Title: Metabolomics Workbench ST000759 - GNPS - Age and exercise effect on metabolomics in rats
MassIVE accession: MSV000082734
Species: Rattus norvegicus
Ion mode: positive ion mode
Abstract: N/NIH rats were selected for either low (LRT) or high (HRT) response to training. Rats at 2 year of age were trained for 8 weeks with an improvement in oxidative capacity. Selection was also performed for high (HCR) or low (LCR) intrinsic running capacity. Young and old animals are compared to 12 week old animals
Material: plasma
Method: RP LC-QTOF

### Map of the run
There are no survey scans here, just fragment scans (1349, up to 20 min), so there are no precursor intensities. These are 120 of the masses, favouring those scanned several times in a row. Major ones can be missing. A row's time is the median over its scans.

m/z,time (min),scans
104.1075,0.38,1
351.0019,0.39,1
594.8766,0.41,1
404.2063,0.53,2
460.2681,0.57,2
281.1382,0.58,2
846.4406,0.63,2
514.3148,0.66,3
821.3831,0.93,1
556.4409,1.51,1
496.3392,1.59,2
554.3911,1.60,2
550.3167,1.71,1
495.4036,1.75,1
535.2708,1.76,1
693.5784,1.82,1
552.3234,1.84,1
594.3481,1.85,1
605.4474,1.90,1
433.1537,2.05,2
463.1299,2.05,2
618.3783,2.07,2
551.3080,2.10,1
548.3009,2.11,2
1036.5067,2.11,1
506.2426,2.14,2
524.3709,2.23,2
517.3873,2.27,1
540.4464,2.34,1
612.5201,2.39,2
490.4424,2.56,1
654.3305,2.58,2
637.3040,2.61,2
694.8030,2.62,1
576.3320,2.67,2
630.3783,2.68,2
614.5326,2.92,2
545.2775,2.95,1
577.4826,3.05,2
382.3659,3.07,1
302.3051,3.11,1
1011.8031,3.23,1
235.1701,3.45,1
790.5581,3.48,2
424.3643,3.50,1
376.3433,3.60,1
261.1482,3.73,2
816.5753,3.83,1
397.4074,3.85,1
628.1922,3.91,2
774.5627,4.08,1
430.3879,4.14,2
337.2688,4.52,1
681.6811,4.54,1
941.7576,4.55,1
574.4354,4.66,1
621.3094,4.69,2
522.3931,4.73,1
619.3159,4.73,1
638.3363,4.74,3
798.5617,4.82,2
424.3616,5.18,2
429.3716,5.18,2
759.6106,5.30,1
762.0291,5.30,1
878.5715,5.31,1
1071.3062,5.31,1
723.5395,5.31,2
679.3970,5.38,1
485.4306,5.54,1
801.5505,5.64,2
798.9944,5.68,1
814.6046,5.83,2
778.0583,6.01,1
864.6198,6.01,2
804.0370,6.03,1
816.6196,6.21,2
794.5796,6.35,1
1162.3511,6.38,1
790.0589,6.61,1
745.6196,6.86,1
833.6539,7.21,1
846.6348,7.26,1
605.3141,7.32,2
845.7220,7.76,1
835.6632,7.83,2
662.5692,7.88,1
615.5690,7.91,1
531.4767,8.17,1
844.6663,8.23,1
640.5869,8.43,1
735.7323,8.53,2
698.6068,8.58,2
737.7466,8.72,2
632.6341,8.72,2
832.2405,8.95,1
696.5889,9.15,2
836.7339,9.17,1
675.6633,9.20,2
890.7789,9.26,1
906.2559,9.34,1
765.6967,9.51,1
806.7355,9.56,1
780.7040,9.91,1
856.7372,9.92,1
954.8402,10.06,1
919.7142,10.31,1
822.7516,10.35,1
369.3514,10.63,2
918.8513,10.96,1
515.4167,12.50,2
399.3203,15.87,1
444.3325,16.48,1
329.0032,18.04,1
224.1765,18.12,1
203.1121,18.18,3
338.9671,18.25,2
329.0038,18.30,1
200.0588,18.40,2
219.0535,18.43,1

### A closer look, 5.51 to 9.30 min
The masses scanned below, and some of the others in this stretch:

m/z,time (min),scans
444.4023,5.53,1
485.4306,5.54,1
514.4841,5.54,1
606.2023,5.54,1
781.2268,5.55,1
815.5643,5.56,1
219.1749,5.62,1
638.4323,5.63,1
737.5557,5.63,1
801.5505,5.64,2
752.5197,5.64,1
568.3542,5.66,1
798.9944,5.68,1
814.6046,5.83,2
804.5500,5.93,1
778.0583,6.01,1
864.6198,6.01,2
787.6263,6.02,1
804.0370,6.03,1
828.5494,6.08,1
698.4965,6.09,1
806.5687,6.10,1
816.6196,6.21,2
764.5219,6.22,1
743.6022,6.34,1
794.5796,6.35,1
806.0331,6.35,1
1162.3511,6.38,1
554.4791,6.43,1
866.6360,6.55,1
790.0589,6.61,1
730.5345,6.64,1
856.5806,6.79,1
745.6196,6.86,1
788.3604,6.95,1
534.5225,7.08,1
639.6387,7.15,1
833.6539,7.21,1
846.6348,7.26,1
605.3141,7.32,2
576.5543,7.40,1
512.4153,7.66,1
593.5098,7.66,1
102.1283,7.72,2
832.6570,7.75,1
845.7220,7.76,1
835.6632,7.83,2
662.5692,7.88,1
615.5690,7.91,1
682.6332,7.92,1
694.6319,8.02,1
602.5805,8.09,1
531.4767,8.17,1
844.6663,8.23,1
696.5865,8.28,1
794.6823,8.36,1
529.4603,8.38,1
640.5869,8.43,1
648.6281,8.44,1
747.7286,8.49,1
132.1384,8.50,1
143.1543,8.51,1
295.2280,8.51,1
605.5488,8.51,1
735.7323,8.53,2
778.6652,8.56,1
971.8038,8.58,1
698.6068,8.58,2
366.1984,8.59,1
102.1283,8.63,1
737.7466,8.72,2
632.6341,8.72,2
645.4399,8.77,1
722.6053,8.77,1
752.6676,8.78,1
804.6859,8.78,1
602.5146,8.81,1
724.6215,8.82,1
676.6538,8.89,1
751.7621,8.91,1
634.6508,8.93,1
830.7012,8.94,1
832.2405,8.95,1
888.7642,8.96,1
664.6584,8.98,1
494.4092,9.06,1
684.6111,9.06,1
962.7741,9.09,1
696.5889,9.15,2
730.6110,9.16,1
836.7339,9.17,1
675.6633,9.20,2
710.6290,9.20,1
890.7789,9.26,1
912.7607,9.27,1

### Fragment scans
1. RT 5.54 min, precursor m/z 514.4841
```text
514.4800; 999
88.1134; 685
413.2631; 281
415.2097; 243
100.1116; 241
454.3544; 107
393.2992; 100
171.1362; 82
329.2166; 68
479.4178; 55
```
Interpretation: Small ions: 100.1116 C6H14N+. No formula scored well. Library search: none.

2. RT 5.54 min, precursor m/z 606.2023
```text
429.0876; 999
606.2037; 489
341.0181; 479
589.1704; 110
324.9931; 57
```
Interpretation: Likely siloxane background ion. (p = 0.95)

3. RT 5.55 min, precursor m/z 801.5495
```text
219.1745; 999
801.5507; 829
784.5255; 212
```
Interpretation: Tentatively Irganox 3114, CC(C)(C)c1cc(Cn2c(=O)n(Cc3cc(C(C)(C)C)c(O)c(C(C)(C)C)c3)c(=O)n(Cc3cc(C(C)(C)C)c(O)c(C(C)(C)C)c3)c2=O)cc(C(C)(C)C)c1O (C48H69N3O6, [M+NH4]+). (p = 0.65). Likely class: Benzene and substituted derivatives.
Assigned peaks: 219.1745: C15H23O+; 784.5255: C48H70N3O6+ loss of NH3; 801.5507: C48H73N4O6+ precursor
Structure candidates for C48H69N3O6 [M+NH4]+, most likely first: 65% Irganox 3114, CC(C)(C)c1cc(Cn2c(=O)n(Cc3cc(C(C)(C)C)c(O)c(C(C)(C)C)c3)c(=O)n(Cc3cc(C(C)(C)C)c(O)c(C(C)(C)C)c3)c2=O)cc(C(C)(C)C)c1O; 35% not listed

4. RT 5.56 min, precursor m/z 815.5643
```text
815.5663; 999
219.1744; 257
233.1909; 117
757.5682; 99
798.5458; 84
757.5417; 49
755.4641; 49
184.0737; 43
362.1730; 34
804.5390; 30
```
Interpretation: Best ion formula, uncertain: C49H75N4O6+. (p = 0.59).
Assigned peaks: 219.1744: C15H23O+; 233.1909: C16H25O+; 362.1730: C18H24N3O5+; 757.5682: C47H73N4O4+ loss of C2H2O2; 798.5458: C49H72N3O6+ loss of NH3; 815.5663: C49H75N4O6+ precursor

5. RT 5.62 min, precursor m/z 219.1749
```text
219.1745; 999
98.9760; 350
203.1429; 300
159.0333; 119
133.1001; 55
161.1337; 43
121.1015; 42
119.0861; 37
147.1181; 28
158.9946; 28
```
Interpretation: Ion formula C15H23O+; adduct and structure open.

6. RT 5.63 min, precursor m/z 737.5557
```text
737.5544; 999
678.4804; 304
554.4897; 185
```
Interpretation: Ion formula C40H79N2NaO6P+; adduct and structure open. A better scan would help confirm this.

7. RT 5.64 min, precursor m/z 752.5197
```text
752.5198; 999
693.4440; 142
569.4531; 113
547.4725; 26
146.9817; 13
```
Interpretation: Ion formula C40H76NNaO8P+; adduct and structure open.

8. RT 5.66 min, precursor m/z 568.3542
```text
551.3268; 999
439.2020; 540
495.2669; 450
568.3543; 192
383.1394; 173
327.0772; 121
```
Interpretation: Ion C34H51NO4P+, likely [M+NH4]+ of C34H47O4P; structure open. (p = 0.90).
Assigned peaks: 327.0772: C18H16O4P+; 383.1394: C22H24O4P+; 439.2020: C26H32O4P+; 495.2669: C30H40O4P+ loss of C4H11N; 551.3268: C34H48O4P+ loss of NH3; 568.3543: C34H51NO4P+ precursor
Structure candidates for C34H47O4P [M+NH4]+, most likely first: 22% bis(2,4-ditert-butylphenyl) phenyl phosphate, CC(C)(C)c1ccc(OP(=O)(Oc2ccccc2)Oc2ccc(C(C)(C)C)cc2C(C)(C)C)c(C(C)(C)C)c1; 12% CC(C)(C)c1ccc(OP(=O)(Oc2ccc(C(C)(C)C)cc2)Oc2ccc(C(C)(C)C)cc2C(C)(C)C)cc1 (in silico); 66% not listed

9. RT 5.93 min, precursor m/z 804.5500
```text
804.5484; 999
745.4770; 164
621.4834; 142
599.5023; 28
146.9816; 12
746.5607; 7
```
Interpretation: Ion C44H80NNaO8P+, likely [M+Na]+ of C44H80NO8P; structure open. (p = 0.74). Likely class: Glycerophospholipids.
Assigned peaks: 146.9816: C2H5NaO4P+; 745.4770: C41H71NaO8P+ loss of C3H9N; 804.5484: C44H80NNaO8P+ precursor

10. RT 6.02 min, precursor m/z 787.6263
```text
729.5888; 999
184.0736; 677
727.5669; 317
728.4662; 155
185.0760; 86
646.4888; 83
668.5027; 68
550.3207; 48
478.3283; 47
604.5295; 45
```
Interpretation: Likely the lipid SM 39:2;O3 (C44H87N2O7P, [M+H]+). (p = 0.71).
Assigned peaks: 184.0736: C5H15NO4P+; 478.3283: C24H49NO6P+; 604.5295: C38H70NO4+; 727.5669: C42H80O7P+ loss of C2H8N2; 729.5888: C41H82N2O6P+ loss of C3H6O

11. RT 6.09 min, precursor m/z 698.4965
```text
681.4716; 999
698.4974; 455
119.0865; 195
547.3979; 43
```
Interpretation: Best ion formula, uncertain: C42H68NO7+. (p = 0.58).
Assigned peaks: 119.0865: C9H11+; 547.3979: C33H55O6+; 681.4716: C42H65O7+ loss of NH3; 698.4974: C42H68NO7+ precursor
Structure candidates for C42H64O7 [M+NH4]+, most likely first: 14% CCCCCCCCCCCCCCCCCC(=O)OCC(O)C1OC(c2ccc(C)c(C)c2)OC2COC(c3ccc(C)c(C)c3)OC21; 86% not listed

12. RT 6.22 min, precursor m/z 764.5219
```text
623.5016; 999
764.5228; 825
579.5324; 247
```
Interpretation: Ion formula C43H75NO8P+; adduct and structure open.

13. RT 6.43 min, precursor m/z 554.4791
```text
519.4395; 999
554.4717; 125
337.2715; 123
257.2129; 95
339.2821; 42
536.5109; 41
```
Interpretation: Candidate ion formulas, none certain: C33H64NO5+ 0.17. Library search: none.

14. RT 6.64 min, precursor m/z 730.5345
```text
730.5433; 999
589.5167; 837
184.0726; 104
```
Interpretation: Ion formula C40H77NO8P+; adduct and structure open. A better scan would help confirm this.

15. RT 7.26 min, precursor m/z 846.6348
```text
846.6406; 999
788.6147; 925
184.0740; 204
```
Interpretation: Ion C50H89NO7P+, likely [M+H]+ of C50H88NO7P; structure open. (p = 0.75).
Assigned peaks: 184.0740: C5H15NO4P+; 788.6147: C48H85O6P+•; 846.6406: C50H89NO7P+ precursor

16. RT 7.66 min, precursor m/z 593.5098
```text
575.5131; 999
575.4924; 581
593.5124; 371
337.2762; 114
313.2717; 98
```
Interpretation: Best ion formula, uncertain: C37H69O5+. A better scan would help confirm this.

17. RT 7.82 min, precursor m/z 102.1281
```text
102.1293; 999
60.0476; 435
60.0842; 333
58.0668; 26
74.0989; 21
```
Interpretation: Best ion formula, uncertain: C6H16N+.

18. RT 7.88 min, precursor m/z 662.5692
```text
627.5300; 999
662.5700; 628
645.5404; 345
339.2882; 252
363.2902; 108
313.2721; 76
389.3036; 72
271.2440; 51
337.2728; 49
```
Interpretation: Best ion formula, uncertain: C41H76NO5+. A better scan would help confirm this.

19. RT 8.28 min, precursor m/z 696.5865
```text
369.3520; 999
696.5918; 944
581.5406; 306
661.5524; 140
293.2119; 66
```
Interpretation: Best ion formula, uncertain: C45H78NO4+. (p = 0.84). Likely class: Steroids and steroid derivatives.
Assigned peaks: 293.2119: C18H29O3+; 369.3520: C27H45+; 696.5918: C45H78NO4+ precursor

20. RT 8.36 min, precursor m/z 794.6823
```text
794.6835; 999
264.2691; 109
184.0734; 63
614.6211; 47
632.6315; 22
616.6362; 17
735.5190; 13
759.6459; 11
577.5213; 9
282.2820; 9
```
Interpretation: Precursor loses C6H10O5 to 632.6315, C6H12O6 to 614.6211. No formula scored well. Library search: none.

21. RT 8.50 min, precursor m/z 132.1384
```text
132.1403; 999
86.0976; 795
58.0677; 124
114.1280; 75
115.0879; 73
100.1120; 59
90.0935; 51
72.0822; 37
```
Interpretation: Precursor loses C2H6O to 86.0976. Candidate ion formulas, none certain: C7H18NO+ 0.76. If right, neutral C7H17NO, [M+H]+. Assuming C7H18NO+: assigned product ions: 114.1280 C7H16N+, 100.1120 C6H14N+, 86.0976 C5H12N+. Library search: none.

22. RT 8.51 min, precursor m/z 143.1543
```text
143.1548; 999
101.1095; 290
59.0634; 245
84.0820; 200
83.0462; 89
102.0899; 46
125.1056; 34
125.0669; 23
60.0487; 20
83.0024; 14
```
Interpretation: Best ion formula, uncertain: C8H19N2+. This spectrum alone may not be enough to confirm it.

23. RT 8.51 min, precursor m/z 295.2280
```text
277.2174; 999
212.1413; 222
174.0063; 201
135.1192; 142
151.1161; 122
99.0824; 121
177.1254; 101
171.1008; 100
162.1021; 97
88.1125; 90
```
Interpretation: Small ions: 88.1125 C5H14N+. No formula scored well. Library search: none.

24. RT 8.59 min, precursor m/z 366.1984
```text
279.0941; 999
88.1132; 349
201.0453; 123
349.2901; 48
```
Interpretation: Candidate ion formulas, none certain: C22H28N3S+ 0.76. If right, neutral C22H27N3S, [M+H]+. Assuming C22H28N3S+: fragment formulas: 279.0941 C17H15N2S+, 88.1132 C5H14N+. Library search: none.

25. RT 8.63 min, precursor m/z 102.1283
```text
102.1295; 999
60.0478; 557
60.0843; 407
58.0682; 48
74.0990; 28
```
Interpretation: Best ion formula, uncertain: C6H16N+.

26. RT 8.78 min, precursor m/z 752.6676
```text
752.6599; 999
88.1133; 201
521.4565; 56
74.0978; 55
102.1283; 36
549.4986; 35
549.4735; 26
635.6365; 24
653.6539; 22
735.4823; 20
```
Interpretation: Small ions: 102.1283 C6H16N+, 88.1133 C5H14N+. No formula scored well. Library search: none.

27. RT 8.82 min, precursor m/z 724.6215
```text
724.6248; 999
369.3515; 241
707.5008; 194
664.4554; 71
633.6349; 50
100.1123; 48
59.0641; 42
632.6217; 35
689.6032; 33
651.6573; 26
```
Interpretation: Best ion formula, uncertain: C47H82NO4+.

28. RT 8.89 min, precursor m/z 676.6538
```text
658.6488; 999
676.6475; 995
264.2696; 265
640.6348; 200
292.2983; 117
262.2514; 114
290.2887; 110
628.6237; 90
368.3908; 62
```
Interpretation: Precursor loses H2O to 658.6488, 2 H2O to 640.6348. Candidate ion formulas, none certain: C44H86NO3+ 0.21. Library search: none.

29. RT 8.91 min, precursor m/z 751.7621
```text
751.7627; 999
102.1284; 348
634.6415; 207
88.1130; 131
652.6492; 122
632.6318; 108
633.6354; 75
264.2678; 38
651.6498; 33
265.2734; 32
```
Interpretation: Small ions: 102.1284 C6H16N+, 88.1130 C5H14N+. Candidate ion formulas, none certain: C48H99N2O3+ 0.20. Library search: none.

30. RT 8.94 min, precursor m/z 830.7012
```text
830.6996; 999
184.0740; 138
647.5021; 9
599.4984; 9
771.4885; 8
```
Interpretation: Likely the lipid PC O-40:1 (C48H96NO7P, [M+H]+). (p = 0.82).
Assigned peaks: 184.0740: C5H15NO4P+; 647.5021: C36H72O7P+; 830.6996: C48H97NO7P+ precursor

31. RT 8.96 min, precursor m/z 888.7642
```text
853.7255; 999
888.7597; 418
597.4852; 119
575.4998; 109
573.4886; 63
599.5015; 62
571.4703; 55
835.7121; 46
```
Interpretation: Ion C55H102NO7+, likely [M+NH4]+ of C55H98O7; structure open. (p = 0.99).
Assigned peaks: 571.4703: C37H63O4+; 573.4886: C37H65O4+; 599.5015: C39H67O4+; 853.7255: C55H97O6+ loss of H2O + NH3; 888.7597: C55H102NO7+ precursor

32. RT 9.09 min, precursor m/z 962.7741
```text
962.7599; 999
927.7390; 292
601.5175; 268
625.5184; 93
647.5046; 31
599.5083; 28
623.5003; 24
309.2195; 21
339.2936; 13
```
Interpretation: Best ion formula, uncertain: C59H105NNaO7+. This ion alone may not settle the call. (p = 0.72).
Assigned peaks: 309.2195: C20H30NaO+; 599.5083: C39H67O4+; 623.5003: C39H68NaO4+; 647.5046: C41H68NaO4+

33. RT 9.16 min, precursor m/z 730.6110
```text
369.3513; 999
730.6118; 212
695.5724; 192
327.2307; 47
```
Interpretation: Likely the lipid CE 22:6;O (C49H76O3, [M+NH4]+). (p = 0.85).
Assigned peaks: 369.3513: C27H45+; 730.6118: C49H80NO3+ precursor

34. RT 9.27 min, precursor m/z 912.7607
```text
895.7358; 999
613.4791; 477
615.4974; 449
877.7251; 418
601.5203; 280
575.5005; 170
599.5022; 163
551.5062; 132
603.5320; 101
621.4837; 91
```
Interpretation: Best ion formula, uncertain: C57H102NO7+.
Assigned peaks: 551.5062: C35H67O4+; 599.5022: C39H67O4+; 601.5203: C39H69O4+; 615.4974: C39H67O5+; 877.7251: C57H97O6+ loss of H2O + NH3; 895.7358: C57H99O7+ loss of NH3

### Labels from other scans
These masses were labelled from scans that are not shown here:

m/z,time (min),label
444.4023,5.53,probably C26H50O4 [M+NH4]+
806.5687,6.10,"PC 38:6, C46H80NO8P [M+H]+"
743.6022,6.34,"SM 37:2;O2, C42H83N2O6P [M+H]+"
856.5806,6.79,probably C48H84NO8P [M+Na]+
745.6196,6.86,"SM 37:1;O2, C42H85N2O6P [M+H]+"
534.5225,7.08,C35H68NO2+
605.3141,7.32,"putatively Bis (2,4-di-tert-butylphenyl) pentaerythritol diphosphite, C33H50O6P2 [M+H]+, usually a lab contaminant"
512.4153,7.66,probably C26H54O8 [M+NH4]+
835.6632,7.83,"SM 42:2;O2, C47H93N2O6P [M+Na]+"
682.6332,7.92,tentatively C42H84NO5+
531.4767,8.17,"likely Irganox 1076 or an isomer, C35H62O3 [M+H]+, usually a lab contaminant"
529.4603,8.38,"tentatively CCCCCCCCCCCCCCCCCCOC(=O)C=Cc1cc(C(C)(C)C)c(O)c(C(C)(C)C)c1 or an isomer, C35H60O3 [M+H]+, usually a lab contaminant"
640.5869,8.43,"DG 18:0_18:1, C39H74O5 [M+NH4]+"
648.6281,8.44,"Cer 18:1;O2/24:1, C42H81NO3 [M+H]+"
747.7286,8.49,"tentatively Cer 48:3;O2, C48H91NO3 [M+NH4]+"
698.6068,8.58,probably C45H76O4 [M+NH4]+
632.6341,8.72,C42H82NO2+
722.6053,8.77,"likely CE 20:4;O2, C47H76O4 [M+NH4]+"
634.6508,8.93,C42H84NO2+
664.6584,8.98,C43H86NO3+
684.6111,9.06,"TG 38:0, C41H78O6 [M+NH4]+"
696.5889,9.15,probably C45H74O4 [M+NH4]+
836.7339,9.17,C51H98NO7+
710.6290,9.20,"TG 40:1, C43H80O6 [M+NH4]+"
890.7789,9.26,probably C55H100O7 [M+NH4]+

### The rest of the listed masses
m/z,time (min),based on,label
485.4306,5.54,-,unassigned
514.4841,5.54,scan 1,unassigned
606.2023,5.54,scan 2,probably a siloxane background ion
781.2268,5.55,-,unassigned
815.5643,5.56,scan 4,tentatively C49H75N4O6+
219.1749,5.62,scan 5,probably C15H23O+
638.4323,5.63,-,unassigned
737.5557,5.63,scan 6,probably C40H79N2NaO6P+
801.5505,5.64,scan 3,"tentatively Irganox 3114, C48H69N3O6 [M+NH4]+, usually a lab contaminant"
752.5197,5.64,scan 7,probably C40H76NNaO8P+
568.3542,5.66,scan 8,probably C34H47O4P [M+NH4]+
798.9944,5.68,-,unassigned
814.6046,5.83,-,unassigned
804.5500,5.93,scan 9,probably C44H80NO8P [M+Na]+
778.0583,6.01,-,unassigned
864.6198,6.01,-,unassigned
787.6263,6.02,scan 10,"likely SM 39:2;O3, C44H87N2O7P [M+H]+"
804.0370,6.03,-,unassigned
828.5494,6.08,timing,probably [M+Na]+ of the molecule that gives 806.5687 (PC 38:6)
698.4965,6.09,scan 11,tentatively C42H68NO7+
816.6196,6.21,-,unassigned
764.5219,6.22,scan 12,probably C43H75NO8P+
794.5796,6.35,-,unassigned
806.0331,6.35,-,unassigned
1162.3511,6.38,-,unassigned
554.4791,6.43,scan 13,unassigned
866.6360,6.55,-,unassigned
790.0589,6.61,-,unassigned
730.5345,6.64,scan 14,probably C40H77NO8P+
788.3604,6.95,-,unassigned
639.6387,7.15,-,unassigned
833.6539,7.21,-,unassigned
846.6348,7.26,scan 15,probably C50H88NO7P [M+H]+
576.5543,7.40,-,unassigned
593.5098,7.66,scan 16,tentatively C37H69O5+
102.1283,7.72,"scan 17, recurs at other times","tentatively C6H16N+ (perhaps background, or a peak's tail)"
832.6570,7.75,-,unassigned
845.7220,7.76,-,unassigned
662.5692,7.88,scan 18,tentatively C41H76NO5+
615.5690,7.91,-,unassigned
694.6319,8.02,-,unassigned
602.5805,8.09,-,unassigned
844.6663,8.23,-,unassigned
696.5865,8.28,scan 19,tentatively C45H78NO4+
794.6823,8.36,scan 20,unassigned
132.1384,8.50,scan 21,unassigned
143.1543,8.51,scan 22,tentatively C8H19N2+
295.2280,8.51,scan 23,unassigned
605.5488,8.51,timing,probably [M+H-H2O]+ of the molecule that gives 640.5869 (DG 18:0_18:1)
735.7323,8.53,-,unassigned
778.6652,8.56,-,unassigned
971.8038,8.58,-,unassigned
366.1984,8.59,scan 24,unassigned
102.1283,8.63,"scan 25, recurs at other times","tentatively C6H16N+ (perhaps background, or a peak's tail)"
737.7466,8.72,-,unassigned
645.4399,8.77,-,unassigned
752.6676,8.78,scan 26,unassigned
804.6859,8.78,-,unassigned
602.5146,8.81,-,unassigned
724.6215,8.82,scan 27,tentatively C47H82NO4+
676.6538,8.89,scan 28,unassigned
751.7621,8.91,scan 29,unassigned
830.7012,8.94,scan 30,"likely PC O-40:1, C48H96NO7P [M+H]+"
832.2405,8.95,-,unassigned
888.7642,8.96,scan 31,probably C55H98O7 [M+NH4]+
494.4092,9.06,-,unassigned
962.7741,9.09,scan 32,tentatively C59H105NNaO7+
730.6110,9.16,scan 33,"likely CE 22:6;O, C49H76O3 [M+NH4]+"
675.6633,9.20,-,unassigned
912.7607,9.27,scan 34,tentatively C57H102NO7+

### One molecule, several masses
- At 6.10 min, 2 masses probably come from one molecule, PC 38:6 (C46H80NO8P): 806.5687 [M+H]+ and 828.5494 [M+Na]+.
- At 8.43 min, 2 masses probably come from one molecule, DG 18:0_18:1 (C39H74O5): 640.5869 [M+NH4]+ and 605.5488 [M+H-H2O]+.